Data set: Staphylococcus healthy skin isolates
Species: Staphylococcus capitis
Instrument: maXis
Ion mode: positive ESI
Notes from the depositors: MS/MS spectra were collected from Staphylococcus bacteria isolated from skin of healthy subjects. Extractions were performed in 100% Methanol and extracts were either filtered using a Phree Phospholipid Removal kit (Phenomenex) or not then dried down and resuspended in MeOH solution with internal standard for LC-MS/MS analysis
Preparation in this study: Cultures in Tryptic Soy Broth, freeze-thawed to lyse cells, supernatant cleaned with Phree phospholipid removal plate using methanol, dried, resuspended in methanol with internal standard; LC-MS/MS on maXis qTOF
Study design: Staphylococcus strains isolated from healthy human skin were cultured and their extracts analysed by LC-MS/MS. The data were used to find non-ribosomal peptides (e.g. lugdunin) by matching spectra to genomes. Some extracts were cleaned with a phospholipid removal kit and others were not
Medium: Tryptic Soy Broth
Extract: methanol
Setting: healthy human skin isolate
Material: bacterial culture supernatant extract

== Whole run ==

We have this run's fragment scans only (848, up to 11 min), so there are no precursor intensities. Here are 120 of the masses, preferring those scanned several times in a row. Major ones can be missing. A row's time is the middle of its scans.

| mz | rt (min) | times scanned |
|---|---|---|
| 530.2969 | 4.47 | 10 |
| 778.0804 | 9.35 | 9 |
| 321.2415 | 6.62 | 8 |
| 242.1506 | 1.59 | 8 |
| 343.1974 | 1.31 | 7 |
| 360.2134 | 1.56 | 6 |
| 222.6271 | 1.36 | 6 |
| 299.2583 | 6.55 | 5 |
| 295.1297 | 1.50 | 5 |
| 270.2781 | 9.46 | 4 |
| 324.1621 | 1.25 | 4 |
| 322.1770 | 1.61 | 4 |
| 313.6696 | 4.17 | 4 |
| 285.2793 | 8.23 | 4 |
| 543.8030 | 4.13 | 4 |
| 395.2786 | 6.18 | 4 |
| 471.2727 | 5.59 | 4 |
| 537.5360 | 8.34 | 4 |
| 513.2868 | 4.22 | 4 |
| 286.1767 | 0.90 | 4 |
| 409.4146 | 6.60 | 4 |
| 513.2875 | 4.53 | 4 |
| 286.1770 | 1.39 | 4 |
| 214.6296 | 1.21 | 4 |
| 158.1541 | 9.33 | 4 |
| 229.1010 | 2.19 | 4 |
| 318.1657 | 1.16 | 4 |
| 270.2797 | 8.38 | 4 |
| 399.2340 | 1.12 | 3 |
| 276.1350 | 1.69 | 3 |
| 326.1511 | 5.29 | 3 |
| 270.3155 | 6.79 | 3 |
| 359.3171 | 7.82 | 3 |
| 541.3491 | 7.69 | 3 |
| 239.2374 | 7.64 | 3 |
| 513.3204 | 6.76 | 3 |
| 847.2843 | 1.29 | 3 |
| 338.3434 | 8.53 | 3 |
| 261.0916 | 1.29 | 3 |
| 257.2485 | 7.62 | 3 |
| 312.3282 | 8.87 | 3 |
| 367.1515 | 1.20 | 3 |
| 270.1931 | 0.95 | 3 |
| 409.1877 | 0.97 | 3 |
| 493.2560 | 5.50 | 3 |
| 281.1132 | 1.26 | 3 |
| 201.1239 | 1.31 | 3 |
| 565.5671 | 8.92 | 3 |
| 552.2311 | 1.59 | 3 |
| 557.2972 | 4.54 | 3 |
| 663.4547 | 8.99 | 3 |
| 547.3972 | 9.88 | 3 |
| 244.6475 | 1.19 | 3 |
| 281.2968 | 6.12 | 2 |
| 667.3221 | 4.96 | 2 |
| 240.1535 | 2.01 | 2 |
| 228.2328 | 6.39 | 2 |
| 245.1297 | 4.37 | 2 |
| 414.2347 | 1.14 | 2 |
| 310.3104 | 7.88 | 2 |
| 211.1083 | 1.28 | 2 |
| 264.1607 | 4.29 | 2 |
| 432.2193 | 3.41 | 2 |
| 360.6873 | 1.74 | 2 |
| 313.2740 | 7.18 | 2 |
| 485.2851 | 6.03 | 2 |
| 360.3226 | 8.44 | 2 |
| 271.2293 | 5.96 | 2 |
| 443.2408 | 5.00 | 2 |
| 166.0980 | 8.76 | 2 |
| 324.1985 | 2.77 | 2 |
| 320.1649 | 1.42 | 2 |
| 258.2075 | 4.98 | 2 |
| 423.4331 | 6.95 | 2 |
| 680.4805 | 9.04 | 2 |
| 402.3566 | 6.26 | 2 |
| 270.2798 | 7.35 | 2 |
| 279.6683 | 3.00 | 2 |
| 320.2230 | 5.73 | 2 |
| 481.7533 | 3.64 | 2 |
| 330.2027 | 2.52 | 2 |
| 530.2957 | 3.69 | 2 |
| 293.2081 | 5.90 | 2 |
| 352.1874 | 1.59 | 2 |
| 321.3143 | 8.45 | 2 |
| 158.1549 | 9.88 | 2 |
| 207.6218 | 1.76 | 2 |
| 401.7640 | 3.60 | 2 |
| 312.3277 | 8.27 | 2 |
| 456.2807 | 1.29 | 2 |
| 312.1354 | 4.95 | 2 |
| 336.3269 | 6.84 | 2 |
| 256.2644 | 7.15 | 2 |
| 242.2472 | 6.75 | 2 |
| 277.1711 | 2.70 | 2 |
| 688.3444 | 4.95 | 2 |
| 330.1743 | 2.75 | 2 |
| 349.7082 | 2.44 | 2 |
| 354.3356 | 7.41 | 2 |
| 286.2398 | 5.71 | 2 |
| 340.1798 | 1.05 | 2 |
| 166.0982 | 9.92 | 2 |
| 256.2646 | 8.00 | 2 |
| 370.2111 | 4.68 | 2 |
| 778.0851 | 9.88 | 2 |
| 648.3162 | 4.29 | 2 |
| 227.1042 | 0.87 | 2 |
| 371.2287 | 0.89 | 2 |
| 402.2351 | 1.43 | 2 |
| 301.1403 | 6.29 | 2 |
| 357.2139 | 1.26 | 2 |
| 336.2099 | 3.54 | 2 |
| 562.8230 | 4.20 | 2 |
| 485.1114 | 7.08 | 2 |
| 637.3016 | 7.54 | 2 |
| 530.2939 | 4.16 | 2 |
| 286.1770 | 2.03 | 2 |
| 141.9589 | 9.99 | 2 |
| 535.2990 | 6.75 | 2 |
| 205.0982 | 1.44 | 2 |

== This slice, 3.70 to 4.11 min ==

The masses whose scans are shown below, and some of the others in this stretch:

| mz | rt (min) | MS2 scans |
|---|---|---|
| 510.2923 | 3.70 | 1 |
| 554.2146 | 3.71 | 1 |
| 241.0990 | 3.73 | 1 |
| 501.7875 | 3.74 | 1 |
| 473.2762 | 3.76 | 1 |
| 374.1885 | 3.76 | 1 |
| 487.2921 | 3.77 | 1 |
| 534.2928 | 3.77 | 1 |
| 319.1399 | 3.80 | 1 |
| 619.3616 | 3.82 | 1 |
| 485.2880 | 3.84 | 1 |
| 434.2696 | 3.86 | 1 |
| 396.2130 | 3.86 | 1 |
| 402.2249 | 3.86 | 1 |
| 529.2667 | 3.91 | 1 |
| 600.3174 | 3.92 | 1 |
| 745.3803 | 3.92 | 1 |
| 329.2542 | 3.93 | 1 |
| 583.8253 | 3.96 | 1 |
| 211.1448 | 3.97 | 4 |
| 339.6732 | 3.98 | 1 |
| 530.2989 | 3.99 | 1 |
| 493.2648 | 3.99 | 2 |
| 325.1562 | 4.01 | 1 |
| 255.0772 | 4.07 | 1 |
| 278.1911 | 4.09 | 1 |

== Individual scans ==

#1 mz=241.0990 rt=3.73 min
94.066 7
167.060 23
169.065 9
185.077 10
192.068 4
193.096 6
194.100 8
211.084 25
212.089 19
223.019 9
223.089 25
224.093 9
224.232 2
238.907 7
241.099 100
The ion is C14H13N2O2+. A better scan would help confirm this.

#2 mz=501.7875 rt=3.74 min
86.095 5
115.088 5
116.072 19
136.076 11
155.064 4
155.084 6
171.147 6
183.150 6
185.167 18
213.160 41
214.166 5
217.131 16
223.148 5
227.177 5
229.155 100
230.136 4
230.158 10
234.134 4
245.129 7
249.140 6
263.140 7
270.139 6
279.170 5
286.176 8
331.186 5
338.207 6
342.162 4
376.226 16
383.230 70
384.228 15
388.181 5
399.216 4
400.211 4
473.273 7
Low-mass fragments fit 116.072 C5H10NO2+, 86.095 C5H12N+.

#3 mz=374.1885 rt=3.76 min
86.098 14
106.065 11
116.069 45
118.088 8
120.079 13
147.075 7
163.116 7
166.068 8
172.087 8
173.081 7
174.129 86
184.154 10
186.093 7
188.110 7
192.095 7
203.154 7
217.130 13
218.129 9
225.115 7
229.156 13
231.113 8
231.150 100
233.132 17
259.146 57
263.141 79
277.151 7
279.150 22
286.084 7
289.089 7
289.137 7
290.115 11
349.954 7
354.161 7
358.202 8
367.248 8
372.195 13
Formula candidates: C20H28N3O2S+ 0.22. Low-mass fragments fit 147.075 C5H11N2O3+, 118.088 C5H12NO2+, 116.069 C5H10NO2+, 86.098 C5H12N+.

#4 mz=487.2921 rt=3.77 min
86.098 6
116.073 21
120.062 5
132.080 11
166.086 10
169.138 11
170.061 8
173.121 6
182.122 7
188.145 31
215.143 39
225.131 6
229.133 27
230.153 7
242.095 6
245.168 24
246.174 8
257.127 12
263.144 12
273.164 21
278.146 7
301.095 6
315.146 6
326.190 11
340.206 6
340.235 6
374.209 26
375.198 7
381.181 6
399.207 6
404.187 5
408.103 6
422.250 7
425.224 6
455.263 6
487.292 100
Ion C26H39N4O5+, likely [M+H]+ of C26H38N4O5; structure open. A better scan would help confirm this.

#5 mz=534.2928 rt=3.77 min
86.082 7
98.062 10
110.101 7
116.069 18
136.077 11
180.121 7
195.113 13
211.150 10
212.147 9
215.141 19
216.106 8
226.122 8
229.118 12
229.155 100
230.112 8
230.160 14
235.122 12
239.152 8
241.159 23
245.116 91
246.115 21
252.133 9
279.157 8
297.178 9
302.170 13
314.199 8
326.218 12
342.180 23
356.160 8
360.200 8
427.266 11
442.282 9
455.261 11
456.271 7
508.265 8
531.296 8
Low-mass fragments fit 116.069 C5H10NO2+, 98.062 C5H8NO+.

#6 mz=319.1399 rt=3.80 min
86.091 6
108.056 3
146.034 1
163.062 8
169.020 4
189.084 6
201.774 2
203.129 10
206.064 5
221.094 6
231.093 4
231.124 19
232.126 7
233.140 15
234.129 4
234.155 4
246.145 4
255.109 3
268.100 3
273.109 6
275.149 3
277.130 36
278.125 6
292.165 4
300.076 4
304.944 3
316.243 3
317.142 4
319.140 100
Losses from the precursor: C2H2O to 277.130, C3H2O3 to 233.140.

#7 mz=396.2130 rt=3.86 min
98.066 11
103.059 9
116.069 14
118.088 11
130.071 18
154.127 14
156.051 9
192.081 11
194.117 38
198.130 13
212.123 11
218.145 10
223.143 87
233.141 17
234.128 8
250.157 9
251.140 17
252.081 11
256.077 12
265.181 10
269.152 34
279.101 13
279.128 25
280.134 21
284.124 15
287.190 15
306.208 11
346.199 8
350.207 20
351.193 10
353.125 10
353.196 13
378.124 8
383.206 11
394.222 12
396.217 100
Ion C19H30N3O6+, likely [M+H]+ of C19H29N3O6; structure open. A better scan would help confirm this.

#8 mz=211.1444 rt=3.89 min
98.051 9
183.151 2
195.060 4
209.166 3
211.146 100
The ion is C11H19N2O2+. A better scan would help confirm this.

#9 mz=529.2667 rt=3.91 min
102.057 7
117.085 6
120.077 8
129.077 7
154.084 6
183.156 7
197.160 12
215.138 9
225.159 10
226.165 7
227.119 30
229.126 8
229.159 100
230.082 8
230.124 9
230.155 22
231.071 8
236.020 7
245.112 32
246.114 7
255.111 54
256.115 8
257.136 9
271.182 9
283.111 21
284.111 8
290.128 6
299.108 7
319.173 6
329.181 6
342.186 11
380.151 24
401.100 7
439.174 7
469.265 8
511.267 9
Ion formula probably C27H37N4O7+. This ion alone may not settle the call.

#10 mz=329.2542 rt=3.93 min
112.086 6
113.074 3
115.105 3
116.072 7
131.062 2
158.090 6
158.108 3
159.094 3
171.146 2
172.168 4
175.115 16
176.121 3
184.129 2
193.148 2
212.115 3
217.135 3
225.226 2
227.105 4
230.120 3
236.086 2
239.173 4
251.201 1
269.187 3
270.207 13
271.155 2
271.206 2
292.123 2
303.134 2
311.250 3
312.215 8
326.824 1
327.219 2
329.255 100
Assigned product ions: 270.207 C15H28NO3+, 269.187 C14H25N2O3+, 239.173 C13H23N2O2+, 172.168 C10H22NO+, 116.072 C5H10NO2+, 112.086 C5H10N3+. Ion formula probably C16H33N4O3+.

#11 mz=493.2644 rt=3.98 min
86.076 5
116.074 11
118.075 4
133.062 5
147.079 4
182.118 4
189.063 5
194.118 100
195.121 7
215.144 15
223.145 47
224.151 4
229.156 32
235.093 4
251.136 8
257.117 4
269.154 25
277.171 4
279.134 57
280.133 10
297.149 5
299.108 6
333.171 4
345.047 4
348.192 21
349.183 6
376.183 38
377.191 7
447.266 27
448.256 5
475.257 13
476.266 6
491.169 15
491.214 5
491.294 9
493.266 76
Fragment formulas: 376.183 C19H26N3O5+, 279.134 C14H19N2O4+, 269.154 C18H21O2+, 223.145 C12H19N2O2+, 215.144 C15H19O+, 194.118 C11H16NO2+. Ion C24H37N4O7+, likely [M+H]+ of C24H36N4O7; structure open.

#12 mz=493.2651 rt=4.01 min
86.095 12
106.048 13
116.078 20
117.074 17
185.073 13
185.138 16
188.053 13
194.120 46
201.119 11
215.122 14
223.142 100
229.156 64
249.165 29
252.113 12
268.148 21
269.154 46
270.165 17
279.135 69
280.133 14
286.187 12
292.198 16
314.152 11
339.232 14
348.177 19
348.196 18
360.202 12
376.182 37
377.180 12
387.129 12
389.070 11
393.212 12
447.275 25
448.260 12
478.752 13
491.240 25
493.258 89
Low-mass fragments fit 106.048 C3H8NO3+, 86.095 C5H12N+.

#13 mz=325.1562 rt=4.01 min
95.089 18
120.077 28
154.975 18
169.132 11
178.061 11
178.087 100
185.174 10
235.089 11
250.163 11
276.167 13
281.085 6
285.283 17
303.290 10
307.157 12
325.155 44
Ion formula probably C19H21N2O3+. A better scan would help confirm this.

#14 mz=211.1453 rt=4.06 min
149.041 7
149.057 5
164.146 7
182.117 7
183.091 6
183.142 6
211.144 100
Ion formula probably C11H19N2O2+. A better scan would help confirm this.

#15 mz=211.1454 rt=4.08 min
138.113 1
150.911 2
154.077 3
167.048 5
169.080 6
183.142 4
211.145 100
Ion formula probably C11H19N2O2+. A better scan would help confirm this.

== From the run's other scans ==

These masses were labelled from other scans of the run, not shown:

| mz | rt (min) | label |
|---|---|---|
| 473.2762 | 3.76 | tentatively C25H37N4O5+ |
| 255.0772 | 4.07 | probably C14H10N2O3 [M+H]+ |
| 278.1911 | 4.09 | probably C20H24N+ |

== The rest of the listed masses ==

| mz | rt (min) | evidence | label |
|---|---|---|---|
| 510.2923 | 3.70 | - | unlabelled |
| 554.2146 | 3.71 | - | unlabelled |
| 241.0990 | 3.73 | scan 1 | probably C14H13N2O2+ |
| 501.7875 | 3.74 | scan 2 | unlabelled |
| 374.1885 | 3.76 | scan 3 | unlabelled |
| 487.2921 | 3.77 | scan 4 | probably C26H38N4O5 [M+H]+ |
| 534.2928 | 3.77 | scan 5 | unlabelled |
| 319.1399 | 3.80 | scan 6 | unlabelled |
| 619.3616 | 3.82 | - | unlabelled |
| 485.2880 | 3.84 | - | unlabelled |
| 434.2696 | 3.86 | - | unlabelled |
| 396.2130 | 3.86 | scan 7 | probably C19H29N3O6 [M+H]+ |
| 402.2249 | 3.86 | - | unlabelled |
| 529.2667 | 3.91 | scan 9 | tentatively C27H37N4O7+ |
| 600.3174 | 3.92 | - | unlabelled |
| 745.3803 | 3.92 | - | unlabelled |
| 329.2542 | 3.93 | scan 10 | tentatively C16H33N4O3+ |
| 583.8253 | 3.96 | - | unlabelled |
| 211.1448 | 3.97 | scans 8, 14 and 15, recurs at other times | probably C11H19N2O2+ (perhaps background, or a peak's tail) |
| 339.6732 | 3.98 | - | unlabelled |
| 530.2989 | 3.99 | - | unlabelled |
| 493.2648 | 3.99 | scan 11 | probably C24H36N4O7 [M+H]+ |
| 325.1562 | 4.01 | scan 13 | tentatively C19H21N2O3+ |